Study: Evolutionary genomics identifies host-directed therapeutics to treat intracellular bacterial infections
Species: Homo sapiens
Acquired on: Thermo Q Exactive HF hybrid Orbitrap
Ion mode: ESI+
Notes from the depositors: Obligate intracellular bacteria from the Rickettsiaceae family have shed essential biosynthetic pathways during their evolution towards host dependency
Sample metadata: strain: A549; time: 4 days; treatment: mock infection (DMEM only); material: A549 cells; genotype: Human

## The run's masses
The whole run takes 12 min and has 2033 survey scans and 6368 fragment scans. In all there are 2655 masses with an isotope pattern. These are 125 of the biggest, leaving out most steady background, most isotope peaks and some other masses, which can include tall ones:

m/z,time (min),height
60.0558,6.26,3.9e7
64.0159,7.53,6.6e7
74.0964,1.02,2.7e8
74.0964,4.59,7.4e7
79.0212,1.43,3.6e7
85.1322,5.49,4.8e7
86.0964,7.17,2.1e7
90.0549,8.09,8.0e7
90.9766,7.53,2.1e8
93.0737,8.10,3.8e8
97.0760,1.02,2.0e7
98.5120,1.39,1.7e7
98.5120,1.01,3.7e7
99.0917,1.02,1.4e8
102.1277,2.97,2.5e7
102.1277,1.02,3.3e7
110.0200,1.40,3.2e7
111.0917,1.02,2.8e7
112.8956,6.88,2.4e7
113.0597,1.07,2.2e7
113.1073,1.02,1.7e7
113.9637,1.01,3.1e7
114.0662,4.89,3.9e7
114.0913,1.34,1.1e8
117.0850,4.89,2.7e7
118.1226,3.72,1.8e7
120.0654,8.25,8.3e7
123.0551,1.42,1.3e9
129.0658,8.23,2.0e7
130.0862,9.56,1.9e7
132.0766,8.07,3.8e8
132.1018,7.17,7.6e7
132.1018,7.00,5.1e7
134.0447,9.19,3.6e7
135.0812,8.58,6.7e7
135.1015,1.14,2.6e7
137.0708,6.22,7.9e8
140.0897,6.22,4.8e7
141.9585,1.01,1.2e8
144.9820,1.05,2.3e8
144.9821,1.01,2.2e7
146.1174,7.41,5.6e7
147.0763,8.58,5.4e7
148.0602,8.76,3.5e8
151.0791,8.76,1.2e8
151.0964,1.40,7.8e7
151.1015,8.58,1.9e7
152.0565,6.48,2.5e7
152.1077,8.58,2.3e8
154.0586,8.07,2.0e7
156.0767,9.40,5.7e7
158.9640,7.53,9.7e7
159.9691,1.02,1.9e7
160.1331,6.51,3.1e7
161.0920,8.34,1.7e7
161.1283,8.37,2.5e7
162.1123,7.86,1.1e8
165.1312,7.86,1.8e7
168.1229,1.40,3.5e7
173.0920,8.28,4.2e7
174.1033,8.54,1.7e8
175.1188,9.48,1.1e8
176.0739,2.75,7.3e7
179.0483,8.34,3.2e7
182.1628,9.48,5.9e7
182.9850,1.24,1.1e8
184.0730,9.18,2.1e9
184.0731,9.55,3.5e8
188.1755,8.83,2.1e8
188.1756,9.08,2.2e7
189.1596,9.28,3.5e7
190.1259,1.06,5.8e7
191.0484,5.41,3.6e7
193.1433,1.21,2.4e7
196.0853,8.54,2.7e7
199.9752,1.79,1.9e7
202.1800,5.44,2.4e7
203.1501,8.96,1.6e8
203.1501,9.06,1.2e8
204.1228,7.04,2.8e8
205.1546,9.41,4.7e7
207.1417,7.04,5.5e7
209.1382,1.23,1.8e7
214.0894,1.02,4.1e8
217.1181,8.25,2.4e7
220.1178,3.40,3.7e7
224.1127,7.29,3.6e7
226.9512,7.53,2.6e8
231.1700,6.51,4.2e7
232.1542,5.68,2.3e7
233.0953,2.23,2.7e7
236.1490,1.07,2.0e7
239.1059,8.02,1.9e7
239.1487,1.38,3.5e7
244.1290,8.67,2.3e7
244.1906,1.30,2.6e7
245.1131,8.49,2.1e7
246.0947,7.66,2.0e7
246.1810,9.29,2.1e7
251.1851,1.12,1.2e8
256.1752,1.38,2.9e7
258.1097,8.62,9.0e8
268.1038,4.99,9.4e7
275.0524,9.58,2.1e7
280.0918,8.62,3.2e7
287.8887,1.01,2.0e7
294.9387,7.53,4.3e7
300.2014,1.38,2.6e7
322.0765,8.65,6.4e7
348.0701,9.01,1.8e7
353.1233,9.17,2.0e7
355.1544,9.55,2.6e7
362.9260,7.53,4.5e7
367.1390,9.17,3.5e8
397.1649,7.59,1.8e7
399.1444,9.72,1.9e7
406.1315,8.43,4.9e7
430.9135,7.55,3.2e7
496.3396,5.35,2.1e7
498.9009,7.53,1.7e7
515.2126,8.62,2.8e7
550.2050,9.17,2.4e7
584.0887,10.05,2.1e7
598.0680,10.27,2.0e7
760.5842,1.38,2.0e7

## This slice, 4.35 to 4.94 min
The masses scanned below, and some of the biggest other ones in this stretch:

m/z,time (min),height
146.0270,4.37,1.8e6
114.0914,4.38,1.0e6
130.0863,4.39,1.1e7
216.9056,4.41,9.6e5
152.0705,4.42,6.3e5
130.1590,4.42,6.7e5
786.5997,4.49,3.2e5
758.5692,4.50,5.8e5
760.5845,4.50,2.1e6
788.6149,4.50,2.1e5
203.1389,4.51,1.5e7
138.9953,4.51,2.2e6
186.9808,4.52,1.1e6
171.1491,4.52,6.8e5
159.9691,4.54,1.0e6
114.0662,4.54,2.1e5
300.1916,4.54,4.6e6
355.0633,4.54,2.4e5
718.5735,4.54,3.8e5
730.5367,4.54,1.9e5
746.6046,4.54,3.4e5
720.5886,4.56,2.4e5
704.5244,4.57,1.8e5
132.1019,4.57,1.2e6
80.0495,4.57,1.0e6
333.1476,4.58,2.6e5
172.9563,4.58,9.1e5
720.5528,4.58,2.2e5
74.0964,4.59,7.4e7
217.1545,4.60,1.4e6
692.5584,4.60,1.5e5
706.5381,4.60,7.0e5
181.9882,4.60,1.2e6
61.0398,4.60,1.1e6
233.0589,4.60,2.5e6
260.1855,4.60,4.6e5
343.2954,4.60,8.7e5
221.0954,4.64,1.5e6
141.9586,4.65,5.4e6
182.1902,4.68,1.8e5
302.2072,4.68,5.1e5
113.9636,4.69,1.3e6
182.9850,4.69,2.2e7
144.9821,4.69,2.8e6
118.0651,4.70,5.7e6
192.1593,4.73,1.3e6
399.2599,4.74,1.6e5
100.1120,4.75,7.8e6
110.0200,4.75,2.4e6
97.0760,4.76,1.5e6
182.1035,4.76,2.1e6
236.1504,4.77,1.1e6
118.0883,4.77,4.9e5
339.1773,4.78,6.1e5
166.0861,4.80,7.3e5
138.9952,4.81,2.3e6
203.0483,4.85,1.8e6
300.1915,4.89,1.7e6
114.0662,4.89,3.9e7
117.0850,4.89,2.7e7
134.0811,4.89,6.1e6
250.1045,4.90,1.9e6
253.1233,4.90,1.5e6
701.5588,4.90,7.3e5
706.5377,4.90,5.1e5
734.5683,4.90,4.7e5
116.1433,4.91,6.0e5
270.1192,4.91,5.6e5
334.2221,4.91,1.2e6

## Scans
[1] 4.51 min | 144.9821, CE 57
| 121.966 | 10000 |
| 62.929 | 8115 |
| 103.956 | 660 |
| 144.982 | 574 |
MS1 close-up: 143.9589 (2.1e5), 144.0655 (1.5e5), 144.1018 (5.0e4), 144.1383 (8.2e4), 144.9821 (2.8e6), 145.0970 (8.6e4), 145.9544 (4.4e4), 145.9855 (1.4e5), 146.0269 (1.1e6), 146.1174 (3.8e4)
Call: Reads as inorganic or metal-containing ion.

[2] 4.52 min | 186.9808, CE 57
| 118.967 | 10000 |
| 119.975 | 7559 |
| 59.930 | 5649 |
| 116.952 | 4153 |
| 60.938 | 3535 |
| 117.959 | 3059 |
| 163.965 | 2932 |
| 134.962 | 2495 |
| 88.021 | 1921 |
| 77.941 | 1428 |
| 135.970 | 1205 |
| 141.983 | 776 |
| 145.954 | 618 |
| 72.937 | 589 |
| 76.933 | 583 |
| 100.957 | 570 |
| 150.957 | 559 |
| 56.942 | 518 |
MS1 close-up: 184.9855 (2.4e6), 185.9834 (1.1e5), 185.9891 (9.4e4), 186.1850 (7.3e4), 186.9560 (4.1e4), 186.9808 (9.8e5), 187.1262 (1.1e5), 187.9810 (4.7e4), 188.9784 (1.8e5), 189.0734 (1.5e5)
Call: Reads as inorganic or metal-containing ion.

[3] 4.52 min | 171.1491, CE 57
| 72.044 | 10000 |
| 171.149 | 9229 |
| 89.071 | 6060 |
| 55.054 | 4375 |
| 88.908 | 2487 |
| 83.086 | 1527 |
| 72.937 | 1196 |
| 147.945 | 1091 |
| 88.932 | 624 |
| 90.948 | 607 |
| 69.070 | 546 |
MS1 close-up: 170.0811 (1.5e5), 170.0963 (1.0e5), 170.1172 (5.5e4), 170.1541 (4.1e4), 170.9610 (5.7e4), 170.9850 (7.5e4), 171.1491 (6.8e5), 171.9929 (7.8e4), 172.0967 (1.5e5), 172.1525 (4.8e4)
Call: [M+H]+ of C9H18N2O, probably 3-Cyclohexyl-1,1-dimethylurea, CN(C)C(=O)NC1CCCCC1.
Candidates for C9H18N2O [M+H]+, with the chance of each: 3-Cyclohexyl-1,1-dimethylurea, CN(C)C(=O)NC1CCCCC1: 0.71; none of these: 0.29
Annotated peaks: 55.054: C4H7+ (loss of C5H12N2O); 69.070: C5H9+ (loss of C4H10N2O); 72.044: C3H6NO+ (loss of C6H13N); 83.086: C6H11+ (piece *C1CCCCC1); 89.071: C3H9N2O+ (loss of C6H10); 171.149: C9H19N2O+ precursor

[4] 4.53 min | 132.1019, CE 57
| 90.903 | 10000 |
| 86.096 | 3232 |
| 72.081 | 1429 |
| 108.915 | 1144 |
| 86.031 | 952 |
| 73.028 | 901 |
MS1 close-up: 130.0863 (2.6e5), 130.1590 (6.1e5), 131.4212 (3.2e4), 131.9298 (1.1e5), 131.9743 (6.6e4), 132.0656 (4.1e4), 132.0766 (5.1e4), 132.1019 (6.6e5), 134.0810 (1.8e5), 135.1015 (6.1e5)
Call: C6H14NO2+; most likely C6H13NO2 as [M+H]+. No structure assigned. Much of the strong signal is not assigned to this ion.

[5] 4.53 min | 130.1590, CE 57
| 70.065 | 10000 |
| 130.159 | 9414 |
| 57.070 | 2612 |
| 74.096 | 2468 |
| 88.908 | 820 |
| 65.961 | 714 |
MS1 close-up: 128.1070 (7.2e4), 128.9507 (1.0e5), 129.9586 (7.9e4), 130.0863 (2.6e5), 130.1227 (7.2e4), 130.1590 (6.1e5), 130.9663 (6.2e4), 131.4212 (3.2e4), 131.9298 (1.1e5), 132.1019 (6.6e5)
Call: The ion is C8H20N+.

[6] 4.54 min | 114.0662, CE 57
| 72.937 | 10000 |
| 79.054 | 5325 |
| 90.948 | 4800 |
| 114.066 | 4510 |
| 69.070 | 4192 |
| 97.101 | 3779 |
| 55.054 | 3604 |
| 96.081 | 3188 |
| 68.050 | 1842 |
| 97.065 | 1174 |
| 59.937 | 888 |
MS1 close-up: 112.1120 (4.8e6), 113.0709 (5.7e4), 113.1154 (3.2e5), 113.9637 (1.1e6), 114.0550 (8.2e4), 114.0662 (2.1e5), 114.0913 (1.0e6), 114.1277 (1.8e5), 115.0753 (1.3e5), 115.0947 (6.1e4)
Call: The ion is C4H8N3O+. The spectrum may be mixed.

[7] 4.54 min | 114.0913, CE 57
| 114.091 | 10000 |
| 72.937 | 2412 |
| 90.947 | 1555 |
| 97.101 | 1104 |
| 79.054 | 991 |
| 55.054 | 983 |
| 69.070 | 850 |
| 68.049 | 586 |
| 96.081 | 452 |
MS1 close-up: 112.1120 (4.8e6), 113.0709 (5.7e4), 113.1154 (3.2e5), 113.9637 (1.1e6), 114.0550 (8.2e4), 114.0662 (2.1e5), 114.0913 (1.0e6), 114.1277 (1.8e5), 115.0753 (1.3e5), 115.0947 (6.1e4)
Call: The ion is C6H12NO+. The spectrum may be mixed.

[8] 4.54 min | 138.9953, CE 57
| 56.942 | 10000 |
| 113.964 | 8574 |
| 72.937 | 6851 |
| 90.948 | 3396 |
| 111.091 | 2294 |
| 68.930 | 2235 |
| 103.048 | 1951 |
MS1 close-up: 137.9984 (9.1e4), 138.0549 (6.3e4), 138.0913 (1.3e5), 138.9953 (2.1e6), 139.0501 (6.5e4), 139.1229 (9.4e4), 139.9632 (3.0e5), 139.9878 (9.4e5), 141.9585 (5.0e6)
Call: Reads as inorganic or metal-containing ion.

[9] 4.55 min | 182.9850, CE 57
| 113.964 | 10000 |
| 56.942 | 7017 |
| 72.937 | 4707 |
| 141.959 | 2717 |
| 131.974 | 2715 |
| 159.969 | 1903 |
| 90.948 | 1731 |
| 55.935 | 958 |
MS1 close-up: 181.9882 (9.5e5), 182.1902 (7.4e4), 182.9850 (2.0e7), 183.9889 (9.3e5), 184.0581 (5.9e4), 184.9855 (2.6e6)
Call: Reads as inorganic or metal-containing ion.

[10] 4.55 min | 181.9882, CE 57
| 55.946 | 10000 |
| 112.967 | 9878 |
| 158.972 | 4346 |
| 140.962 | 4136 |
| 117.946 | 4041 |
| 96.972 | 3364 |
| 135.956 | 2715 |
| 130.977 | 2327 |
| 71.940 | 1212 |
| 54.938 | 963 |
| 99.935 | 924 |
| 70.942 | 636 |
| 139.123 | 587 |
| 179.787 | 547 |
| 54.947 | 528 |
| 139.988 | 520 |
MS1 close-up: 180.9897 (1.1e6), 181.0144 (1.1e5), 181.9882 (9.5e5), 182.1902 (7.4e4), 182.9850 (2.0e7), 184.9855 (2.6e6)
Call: Reads as inorganic or metal-containing ion.

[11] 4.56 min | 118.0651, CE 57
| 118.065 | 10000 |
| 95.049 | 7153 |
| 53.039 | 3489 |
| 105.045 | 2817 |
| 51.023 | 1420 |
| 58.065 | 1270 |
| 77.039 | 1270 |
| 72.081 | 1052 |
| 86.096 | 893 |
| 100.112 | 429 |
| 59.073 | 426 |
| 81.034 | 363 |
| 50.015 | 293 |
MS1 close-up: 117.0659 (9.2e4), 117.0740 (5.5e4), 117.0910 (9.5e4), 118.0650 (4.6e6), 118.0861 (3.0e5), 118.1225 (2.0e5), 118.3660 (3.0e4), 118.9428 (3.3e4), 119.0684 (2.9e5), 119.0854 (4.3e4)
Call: The ion is C8H8N+.

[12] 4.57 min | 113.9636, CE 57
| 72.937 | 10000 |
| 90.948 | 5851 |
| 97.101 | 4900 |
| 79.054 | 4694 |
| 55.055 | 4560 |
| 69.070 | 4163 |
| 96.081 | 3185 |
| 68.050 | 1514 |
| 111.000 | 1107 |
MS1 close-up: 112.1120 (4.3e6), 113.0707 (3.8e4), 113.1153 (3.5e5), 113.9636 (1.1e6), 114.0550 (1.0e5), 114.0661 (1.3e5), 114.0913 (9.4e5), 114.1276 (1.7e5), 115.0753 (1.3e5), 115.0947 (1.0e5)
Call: Likely iron adduct ion: FeC2H4NO+. The spectrum may be mixed.

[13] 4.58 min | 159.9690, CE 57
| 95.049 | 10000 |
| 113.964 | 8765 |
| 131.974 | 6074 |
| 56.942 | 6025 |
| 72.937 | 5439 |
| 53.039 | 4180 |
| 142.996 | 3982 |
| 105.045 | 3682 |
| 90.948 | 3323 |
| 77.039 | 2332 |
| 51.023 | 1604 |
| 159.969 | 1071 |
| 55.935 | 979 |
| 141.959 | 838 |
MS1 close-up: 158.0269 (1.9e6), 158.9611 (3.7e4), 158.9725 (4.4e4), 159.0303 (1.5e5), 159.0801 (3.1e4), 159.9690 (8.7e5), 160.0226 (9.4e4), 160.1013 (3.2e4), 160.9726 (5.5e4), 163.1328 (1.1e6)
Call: Likely iron adduct ion: FeC3H6NO3+.

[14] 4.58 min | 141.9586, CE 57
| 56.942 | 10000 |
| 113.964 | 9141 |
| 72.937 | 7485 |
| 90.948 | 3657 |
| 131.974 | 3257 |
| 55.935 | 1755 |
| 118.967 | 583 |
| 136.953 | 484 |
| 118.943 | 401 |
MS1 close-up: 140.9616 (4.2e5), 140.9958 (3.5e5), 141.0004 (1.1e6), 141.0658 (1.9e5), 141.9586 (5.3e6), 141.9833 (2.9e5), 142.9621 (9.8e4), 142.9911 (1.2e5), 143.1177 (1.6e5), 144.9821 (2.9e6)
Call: Reads as inorganic or metal-containing ion.

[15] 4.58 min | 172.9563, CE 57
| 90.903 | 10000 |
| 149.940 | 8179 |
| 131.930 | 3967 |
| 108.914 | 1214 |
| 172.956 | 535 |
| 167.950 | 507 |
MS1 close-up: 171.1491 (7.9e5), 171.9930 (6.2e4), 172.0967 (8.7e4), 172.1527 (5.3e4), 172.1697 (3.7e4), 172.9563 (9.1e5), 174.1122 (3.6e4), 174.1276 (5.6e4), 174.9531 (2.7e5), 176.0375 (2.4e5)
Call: Reads as inorganic or metal-containing ion.

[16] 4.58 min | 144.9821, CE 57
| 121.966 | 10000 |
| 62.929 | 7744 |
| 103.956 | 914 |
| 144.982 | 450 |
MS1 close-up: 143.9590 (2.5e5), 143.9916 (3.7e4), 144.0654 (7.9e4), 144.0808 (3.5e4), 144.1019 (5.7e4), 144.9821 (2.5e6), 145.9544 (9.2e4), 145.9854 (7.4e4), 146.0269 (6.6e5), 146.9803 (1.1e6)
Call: Reads as inorganic or metal-containing ion.

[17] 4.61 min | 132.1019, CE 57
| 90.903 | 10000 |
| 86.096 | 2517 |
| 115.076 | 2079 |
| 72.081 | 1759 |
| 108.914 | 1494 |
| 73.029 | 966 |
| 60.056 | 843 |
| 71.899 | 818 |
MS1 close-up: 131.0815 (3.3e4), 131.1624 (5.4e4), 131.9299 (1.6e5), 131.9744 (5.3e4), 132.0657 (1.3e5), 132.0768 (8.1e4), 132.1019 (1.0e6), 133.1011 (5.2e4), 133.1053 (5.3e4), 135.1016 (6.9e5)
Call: C6H14NO2+; most likely C6H13NO2 as [M+H]+. No structure assigned. Much of the strong signal is not assigned to this ion.

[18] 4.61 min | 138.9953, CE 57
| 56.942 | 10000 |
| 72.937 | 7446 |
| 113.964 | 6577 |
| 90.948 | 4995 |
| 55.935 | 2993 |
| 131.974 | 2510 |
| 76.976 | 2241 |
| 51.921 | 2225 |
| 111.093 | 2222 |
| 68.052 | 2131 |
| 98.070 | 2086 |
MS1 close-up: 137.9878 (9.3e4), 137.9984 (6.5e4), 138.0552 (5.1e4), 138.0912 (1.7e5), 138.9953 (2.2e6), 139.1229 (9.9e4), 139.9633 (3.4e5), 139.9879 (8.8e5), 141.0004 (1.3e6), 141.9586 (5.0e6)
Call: Reads as inorganic or metal-containing ion.

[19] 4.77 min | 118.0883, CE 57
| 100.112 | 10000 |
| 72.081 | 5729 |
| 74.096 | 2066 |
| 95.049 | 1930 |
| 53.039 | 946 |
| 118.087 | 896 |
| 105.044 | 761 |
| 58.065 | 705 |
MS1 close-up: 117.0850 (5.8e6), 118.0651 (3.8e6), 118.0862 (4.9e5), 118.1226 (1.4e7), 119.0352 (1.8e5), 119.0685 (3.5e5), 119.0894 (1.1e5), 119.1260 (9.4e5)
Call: Low-mass fragments fit 58.065 C3H8N+. The spectrum may be mixed.

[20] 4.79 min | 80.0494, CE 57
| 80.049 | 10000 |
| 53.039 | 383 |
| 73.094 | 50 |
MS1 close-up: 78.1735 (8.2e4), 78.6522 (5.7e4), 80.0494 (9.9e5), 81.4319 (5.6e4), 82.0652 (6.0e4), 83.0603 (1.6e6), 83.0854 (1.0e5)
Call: The ion is C5H6N+. May be an in-source fragment.
Annotated peaks: 53.039: C4H5+ (loss of HCN); 80.049: C5H6N+ precursor

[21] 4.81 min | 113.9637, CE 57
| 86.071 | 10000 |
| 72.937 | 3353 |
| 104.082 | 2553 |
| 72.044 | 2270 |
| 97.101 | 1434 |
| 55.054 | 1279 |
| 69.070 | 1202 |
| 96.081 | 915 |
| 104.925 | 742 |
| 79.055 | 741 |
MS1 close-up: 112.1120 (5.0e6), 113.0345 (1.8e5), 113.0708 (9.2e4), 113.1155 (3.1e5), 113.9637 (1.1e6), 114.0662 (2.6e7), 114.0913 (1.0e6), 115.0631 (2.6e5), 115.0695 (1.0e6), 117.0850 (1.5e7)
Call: Likely iron adduct ion: FeC2H4NO+. A better scan would help confirm this. The spectrum may be mixed.

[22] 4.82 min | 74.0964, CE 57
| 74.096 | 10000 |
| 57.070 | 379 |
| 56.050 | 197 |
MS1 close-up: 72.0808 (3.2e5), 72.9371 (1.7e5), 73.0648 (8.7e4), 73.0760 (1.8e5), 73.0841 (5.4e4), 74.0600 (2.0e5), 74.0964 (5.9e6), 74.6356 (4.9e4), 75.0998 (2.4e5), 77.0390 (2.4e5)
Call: The ion is C4H12N+.
Annotated peaks: 57.070: C4H9+ (loss of NH3); 74.096: C4H12N+ precursor

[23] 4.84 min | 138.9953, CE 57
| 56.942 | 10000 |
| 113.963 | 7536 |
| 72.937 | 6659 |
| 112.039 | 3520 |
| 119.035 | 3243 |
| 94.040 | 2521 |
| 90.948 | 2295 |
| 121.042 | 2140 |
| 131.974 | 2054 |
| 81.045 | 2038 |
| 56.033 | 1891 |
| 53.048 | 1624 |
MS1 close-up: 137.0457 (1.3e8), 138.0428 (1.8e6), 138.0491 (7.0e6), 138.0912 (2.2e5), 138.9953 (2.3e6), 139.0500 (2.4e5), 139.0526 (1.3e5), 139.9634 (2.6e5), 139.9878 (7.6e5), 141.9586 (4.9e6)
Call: Reads as inorganic or metal-containing ion.

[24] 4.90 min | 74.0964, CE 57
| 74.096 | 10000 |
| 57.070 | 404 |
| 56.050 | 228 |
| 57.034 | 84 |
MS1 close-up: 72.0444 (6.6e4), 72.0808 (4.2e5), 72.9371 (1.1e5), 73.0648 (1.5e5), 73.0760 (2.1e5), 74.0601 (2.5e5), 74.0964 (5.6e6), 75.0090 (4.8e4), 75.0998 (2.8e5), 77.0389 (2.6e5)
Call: The ion is C4H12N+. Likely class: Organonitrogen compounds.
Annotated peaks: 57.070: C4H9+ (loss of NH3); 74.096: C4H12N+ precursor

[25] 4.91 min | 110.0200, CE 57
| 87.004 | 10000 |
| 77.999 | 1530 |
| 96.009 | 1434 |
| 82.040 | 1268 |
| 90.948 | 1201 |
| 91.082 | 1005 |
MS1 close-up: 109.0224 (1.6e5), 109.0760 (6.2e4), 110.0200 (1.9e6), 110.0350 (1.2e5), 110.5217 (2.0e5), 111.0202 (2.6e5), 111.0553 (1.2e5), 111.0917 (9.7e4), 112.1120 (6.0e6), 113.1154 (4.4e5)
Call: Reads as inorganic or metal-containing ion.

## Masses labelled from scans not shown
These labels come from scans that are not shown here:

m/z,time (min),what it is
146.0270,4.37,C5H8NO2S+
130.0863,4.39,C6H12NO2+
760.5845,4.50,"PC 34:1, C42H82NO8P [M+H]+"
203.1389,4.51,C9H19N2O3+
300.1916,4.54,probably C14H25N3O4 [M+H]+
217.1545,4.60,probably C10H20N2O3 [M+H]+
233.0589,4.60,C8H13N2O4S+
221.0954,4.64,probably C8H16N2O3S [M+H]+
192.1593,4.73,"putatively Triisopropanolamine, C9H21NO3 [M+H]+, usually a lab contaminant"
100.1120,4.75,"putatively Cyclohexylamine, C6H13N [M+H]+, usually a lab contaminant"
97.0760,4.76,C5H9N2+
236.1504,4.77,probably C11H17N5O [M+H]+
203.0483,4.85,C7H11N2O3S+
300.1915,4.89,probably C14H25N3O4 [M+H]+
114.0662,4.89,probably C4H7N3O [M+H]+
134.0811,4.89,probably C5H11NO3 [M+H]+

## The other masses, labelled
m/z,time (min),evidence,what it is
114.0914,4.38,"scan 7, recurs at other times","probably C6H12NO+ (the spectrum may be mixed) (perhaps background, or a peak's tail)"
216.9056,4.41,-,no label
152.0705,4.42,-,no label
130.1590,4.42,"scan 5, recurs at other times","probably C8H20N+ (perhaps background, or a peak's tail)"
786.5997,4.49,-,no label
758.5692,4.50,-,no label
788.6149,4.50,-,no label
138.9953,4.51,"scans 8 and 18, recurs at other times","probably an inorganic or metal-containing ion (perhaps background, or a peak's tail)"
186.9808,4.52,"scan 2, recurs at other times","probably an inorganic or metal-containing ion (perhaps background, or a peak's tail)"
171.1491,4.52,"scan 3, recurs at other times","likely 3-Cyclohexyl-1,1-dimethylurea, C9H18N2O [M+H]+ (perhaps background, or a peak's tail)"
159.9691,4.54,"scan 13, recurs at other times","probably an iron adduct ion (perhaps background, or a peak's tail)"
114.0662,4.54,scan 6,probably C4H8N3O+ (the spectrum may be mixed)
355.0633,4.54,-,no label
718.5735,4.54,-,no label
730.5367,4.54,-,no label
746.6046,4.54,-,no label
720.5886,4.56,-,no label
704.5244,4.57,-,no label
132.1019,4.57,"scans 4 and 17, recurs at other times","probably C6H13NO2 [M+H]+ (the spectrum may be mixed) (perhaps background, or a peak's tail)"
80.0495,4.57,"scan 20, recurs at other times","C5H6N+ (perhaps background, or a peak's tail)"
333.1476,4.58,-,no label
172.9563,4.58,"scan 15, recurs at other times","probably an inorganic or metal-containing ion (perhaps background, or a peak's tail)"
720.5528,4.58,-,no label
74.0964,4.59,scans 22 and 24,C4H12N+
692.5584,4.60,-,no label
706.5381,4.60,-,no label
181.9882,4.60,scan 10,probably an inorganic or metal-containing ion
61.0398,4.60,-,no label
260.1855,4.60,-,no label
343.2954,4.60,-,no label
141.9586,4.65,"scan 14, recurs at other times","probably an inorganic or metal-containing ion (perhaps background, or a peak's tail)"
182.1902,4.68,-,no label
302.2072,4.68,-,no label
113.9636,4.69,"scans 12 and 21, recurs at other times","probably an iron adduct ion (perhaps background, or a peak's tail)"
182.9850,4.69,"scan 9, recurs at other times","probably an inorganic or metal-containing ion (perhaps background, or a peak's tail)"
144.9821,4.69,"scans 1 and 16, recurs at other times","probably an inorganic or metal-containing ion (perhaps background, or a peak's tail)"
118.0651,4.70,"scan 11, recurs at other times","probably C8H8N+ (perhaps background, or a peak's tail)"
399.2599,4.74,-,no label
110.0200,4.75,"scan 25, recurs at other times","probably an inorganic or metal-containing ion (perhaps background, or a peak's tail)"
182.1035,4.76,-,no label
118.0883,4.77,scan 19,no label
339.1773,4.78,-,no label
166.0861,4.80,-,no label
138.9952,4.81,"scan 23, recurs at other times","probably an inorganic or metal-containing ion (perhaps background, or a peak's tail)"
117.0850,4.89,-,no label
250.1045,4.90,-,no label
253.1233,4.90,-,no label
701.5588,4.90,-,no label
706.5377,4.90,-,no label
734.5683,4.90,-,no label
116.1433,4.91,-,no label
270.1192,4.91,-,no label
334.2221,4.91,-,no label